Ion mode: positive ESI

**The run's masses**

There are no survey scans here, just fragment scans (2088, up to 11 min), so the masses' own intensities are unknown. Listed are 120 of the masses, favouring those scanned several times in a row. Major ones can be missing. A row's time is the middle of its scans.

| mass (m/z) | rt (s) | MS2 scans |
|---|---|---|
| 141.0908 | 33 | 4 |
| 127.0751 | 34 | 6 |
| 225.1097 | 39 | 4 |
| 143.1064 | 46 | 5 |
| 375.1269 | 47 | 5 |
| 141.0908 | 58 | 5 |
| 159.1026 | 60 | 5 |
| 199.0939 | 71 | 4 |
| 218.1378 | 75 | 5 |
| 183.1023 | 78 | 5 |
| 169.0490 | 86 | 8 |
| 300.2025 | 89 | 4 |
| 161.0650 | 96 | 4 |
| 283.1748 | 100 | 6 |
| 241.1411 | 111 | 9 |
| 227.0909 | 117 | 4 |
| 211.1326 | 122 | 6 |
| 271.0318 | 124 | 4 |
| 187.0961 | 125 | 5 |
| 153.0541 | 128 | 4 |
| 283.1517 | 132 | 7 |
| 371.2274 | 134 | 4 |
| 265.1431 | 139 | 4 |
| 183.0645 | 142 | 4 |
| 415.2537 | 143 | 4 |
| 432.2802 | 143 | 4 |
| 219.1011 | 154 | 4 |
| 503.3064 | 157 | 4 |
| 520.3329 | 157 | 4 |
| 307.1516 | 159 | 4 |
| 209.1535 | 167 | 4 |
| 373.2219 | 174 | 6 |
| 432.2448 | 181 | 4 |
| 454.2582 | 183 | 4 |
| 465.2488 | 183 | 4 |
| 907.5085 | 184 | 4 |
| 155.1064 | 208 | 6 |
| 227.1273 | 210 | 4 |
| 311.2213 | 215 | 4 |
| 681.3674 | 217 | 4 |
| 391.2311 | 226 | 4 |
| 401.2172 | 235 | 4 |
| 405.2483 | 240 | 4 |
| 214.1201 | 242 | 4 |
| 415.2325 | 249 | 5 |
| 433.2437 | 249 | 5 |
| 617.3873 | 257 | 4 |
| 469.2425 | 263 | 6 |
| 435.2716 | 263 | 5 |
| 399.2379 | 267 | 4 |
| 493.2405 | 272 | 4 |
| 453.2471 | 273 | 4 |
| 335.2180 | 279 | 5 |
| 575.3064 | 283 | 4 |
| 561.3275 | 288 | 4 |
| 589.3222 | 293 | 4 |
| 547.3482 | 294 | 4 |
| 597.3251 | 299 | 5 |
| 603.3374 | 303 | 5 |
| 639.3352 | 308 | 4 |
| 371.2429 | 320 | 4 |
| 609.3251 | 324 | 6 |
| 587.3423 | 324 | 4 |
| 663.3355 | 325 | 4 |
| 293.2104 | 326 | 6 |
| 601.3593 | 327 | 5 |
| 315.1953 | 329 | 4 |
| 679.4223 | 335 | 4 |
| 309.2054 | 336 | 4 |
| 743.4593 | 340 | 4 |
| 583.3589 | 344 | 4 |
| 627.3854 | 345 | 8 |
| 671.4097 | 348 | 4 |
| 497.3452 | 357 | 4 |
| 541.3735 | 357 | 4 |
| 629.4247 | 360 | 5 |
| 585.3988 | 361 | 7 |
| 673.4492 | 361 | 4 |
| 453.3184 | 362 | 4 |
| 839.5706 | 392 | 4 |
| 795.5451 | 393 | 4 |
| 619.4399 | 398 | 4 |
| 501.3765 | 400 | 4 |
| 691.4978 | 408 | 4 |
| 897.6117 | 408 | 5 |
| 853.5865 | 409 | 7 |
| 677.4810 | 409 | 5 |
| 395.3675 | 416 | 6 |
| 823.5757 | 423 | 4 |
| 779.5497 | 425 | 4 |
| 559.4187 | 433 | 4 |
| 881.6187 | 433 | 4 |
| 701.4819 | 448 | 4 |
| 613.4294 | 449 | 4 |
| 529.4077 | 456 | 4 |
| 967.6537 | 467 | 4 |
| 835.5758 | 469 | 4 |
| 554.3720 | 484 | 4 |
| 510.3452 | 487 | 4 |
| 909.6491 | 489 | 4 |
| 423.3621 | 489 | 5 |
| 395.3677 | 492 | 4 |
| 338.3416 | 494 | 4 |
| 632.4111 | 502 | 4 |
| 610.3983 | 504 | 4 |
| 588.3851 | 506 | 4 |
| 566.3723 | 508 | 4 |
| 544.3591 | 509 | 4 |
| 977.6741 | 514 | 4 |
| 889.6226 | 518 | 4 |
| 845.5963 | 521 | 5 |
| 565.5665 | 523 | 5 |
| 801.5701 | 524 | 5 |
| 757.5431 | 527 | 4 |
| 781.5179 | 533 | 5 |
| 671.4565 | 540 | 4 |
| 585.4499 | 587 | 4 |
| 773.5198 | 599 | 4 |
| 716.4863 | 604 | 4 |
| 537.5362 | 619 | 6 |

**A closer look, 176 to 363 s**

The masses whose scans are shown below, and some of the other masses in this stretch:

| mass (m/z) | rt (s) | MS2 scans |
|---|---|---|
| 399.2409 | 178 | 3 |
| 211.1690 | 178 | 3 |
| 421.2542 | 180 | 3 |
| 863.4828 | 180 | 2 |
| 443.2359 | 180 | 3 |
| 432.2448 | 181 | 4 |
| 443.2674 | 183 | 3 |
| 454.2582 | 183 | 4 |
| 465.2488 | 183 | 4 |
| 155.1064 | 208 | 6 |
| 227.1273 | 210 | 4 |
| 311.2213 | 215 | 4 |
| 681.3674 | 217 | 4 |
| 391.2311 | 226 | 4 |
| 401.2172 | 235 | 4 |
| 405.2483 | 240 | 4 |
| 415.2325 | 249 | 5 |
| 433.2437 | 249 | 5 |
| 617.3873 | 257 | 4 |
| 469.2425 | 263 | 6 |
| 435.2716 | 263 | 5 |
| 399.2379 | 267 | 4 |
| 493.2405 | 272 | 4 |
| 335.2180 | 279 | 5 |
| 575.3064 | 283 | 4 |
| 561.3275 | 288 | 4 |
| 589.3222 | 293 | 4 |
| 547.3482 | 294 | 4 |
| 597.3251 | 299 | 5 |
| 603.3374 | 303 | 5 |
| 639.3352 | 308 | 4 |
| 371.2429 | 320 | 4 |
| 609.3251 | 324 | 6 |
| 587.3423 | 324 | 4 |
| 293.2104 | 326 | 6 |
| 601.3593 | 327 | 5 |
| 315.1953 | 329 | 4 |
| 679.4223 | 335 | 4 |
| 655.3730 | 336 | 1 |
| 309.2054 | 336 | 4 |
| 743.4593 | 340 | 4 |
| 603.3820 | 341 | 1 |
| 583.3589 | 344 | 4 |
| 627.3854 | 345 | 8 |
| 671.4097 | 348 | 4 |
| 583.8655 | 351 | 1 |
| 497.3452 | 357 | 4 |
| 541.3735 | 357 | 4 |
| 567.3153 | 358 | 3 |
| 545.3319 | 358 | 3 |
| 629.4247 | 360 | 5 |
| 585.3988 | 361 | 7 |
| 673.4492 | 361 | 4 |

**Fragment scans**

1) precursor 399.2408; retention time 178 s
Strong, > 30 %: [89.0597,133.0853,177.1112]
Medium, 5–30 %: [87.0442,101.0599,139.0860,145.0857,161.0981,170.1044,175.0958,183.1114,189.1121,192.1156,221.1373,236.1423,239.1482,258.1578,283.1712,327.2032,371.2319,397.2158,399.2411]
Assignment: Ion formula probably C18H39O7S+. The call may need more than this one scan. (p = 0.66)

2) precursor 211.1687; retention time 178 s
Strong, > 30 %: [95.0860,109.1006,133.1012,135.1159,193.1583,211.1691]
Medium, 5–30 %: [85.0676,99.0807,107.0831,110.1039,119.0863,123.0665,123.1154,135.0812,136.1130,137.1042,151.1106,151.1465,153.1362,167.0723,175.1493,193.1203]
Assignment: Precursor loses H2O to 193.1583, C2H4O2 to 151.1465. Ion C13H23O2+, likely [M+H]+ of C13H22O2; structure open. This scan alone may not settle the call. (p = 0.78)

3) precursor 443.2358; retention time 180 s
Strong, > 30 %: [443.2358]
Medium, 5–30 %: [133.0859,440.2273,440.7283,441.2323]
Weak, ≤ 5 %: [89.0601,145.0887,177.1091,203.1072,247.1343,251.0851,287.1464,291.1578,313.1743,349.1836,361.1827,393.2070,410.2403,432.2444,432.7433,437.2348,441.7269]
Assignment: By mass alone: 133.0859 C6H13O3+, 89.0601 C4H9O2+. Commonly read as 133.0859 (polyethylene glycol unit), though other structures fit. Formula: undetermined. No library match.

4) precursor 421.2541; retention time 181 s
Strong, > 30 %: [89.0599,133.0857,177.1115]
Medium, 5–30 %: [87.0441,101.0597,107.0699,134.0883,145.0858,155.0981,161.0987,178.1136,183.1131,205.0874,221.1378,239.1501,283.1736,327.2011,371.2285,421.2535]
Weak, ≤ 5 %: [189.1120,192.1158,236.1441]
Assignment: Candidate ion formulas, none certain: C19H37N2O8+ 0.51. If C19H37N2O8+: assigned product ions: 177.1115 C8H17O4+, 133.0857 C6H13O3+, 89.0599 C4H9O2+. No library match.

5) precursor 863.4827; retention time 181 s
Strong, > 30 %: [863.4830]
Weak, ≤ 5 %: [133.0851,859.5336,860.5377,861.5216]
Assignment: Ion formula probably C37H76NaO20+. This ion alone may not settle the call.

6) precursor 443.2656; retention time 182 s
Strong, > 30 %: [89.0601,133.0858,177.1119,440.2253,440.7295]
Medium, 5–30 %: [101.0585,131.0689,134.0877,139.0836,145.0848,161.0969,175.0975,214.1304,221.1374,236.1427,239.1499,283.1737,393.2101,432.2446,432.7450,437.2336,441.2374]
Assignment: By mass alone: 133.0858 C6H13O3+, 89.0601 C4H9O2+. Commonly read as 133.0858 (polyethylene glycol unit), 89.0601 (polyethylene glycol unit), though other structures fit. Formula: undetermined. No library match.

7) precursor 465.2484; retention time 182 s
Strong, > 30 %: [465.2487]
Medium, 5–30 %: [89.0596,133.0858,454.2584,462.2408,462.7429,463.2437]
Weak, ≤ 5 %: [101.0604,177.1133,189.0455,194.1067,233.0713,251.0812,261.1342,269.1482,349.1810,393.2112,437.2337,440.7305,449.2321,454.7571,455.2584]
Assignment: By mass alone: 133.0858 C6H13O3+, 89.0596 C4H9O2+. Commonly read as 133.0858 (polyethylene glycol unit), 89.0596 (polyethylene glycol unit), though other structures fit. Formula: undetermined. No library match.

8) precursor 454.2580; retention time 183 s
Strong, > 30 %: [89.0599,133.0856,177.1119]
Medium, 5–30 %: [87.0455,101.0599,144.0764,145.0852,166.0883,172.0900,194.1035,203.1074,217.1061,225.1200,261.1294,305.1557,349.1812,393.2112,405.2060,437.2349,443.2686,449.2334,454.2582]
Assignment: By mass alone: 144.0764 C5H10N3O2+, 133.0856 C6H13O3+, 101.0599 C5H9O2+, 89.0599 C4H9O2+. Commonly read as 133.0856 (polyethylene glycol unit), 89.0599 (polyethylene glycol unit), though other structures fit. Formula: undetermined. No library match.

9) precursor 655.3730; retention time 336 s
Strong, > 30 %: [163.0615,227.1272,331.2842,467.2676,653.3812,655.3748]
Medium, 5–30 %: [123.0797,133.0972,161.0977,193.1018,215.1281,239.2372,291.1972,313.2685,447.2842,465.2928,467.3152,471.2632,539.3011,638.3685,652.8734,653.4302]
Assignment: By mass alone: 133.0972 C5H13N2O2+. Formula: undetermined. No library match.

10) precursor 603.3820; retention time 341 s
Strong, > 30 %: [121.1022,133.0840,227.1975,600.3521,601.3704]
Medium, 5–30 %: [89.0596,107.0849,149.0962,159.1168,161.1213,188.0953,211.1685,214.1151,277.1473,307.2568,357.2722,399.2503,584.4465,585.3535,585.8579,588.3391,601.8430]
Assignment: By mass alone: 159.1168 C12H15+, 149.0962 C10H13O+, 107.0849 C8H11+, 89.0596 C4H9O2+. Commonly read as 89.0596 (polyethylene glycol unit), though other structures fit. Formula: undetermined. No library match.

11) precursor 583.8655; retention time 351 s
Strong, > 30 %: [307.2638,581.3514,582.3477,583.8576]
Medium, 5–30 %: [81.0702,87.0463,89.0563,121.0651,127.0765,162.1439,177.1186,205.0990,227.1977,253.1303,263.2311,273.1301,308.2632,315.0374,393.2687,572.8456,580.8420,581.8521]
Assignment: By mass alone: 121.0651 C8H9O+, 81.0702 C6H9+. Formula: undetermined. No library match.

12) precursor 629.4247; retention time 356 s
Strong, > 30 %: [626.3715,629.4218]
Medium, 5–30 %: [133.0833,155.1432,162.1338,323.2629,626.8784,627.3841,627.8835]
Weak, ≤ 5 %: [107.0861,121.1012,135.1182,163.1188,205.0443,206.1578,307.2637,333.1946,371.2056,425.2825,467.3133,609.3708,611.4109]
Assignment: By mass alone: 155.1432 C10H19O+, 121.1012 C9H13+. Formula: undetermined. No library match.

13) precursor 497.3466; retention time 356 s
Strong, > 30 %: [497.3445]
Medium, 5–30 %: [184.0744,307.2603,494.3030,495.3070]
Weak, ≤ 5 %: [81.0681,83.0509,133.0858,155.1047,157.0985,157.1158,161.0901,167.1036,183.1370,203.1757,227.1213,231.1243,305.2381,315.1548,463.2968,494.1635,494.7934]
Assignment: By mass alone: 133.0858 C6H13O3+. Commonly read as 133.0858 (polyethylene glycol unit), though other structures fit. Formula: undetermined. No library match.

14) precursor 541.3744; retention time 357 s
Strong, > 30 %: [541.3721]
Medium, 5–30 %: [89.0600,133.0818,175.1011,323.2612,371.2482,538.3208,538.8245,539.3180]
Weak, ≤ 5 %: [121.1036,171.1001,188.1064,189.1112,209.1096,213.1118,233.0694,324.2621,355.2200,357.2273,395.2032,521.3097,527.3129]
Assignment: By mass alone: 89.0600 C4H9O2+. Commonly read as 89.0600 (polyethylene glycol unit), though other structures fit. Formula: undetermined. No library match.

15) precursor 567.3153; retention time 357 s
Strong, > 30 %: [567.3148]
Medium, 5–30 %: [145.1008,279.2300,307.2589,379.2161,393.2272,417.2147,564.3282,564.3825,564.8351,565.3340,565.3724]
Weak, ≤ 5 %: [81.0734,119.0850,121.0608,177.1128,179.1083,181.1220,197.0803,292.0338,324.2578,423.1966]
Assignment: Ion formula probably C28H48NaO10+. This ion alone may not settle the call.

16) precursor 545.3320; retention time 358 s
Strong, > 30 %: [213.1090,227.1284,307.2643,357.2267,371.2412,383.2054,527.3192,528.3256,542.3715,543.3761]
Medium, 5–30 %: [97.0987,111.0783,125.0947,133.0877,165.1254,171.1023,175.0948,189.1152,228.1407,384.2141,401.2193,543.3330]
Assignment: Precursor loses H2O to 527.3192. The ion is C28H49O10+. This scan alone may not settle the call.

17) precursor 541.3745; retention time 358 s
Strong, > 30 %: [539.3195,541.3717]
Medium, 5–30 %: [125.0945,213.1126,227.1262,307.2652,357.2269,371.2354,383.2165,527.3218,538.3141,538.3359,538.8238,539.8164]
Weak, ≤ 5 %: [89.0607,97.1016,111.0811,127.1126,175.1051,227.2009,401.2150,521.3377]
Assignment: By mass alone: 97.1016 C7H13+. Formula: undetermined. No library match.

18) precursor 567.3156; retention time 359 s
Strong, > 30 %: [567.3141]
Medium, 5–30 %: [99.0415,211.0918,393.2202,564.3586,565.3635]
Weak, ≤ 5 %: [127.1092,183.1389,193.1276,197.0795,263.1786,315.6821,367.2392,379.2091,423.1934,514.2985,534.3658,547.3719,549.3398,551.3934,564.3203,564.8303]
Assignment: The ion is C28H48NaO10+. This ion alone may not settle the call.

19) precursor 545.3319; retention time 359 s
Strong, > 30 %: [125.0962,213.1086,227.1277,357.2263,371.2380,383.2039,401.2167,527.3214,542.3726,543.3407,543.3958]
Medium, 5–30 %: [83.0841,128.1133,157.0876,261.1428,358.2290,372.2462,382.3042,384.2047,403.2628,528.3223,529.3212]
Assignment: Precursor loses H2O to 527.3214. Ion formula probably C28H49O10+. This scan alone may not settle the call.

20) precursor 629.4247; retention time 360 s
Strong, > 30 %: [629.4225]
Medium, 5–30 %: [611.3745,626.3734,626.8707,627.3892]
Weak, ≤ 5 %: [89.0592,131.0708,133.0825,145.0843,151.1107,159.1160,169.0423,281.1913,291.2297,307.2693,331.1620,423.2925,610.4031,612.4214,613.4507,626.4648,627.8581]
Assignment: By mass alone: 159.1160 C12H15+, 89.0592 C4H9O2+. Commonly read as 89.0592 (polyethylene glycol unit), though other structures fit. Formula: undetermined. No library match.

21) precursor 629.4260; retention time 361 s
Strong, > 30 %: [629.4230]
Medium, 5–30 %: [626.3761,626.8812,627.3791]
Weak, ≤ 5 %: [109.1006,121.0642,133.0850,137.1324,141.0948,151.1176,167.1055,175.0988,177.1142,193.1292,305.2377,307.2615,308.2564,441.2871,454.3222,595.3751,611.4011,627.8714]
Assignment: By mass alone: 137.1324 C10H17+, 109.1006 C8H13+. Formula: undetermined. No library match.

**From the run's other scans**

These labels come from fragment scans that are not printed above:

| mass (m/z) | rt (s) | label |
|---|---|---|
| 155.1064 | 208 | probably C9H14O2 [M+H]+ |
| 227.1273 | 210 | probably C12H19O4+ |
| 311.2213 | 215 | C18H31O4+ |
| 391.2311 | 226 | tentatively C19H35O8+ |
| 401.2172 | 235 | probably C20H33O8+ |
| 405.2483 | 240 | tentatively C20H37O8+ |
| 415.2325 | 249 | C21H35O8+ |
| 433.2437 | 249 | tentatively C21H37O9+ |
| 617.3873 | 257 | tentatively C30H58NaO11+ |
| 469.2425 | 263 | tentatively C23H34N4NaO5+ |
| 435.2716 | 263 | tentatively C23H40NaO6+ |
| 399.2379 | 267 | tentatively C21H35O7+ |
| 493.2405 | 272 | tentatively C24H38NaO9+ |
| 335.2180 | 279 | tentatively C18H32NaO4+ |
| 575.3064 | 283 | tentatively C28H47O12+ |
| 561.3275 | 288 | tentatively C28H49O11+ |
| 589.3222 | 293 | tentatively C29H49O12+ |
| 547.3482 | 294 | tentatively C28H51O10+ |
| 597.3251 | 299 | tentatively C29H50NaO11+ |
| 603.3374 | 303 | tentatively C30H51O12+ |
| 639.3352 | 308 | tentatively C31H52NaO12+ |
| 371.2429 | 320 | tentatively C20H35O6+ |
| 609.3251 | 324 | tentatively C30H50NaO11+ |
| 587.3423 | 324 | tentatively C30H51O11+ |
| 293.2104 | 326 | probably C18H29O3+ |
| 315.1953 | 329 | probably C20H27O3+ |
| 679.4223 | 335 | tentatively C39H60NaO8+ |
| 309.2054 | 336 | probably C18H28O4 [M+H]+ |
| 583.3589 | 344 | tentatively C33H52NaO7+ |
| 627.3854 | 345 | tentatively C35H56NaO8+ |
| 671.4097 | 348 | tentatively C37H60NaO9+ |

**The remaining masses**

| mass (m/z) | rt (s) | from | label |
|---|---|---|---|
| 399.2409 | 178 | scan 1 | tentatively C18H39O7S+, in a PEG-type series, so probably a contaminant |
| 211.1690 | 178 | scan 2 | probably C13H22O2 [M+H]+ |
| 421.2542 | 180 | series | probably a PEG-type polymer or detergent, one of a series with steps of C2H4O |
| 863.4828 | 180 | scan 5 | tentatively C37H76NaO20+, in a PEG-type series, so probably a contaminant |
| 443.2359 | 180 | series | probably a PEG-type polymer or detergent, one of a series with steps of C2H4O |
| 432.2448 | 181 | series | probably a PEG-type polymer or detergent, one of a series with steps of C2H4O |
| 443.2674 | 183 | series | probably a PEG-type polymer or detergent, one of a series with steps of C2H4O |
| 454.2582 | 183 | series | probably a PEG-type polymer or detergent, one of a series with steps of C2H4O |
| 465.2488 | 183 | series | probably a PEG-type polymer or detergent, one of a series with steps of C2H4O |
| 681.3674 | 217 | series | probably a PEG-type polymer or detergent, one of a series with steps of C2H4O |
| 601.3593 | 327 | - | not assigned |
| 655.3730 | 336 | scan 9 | not assigned |
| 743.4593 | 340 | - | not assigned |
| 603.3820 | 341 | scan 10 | not assigned |
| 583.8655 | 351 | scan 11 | not assigned |
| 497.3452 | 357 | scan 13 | not assigned |
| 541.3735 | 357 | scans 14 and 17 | not assigned |
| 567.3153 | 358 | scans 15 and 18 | tentatively C28H48NaO10+ |
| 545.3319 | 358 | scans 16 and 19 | probably C28H49O10+ |
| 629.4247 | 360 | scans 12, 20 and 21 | not assigned |
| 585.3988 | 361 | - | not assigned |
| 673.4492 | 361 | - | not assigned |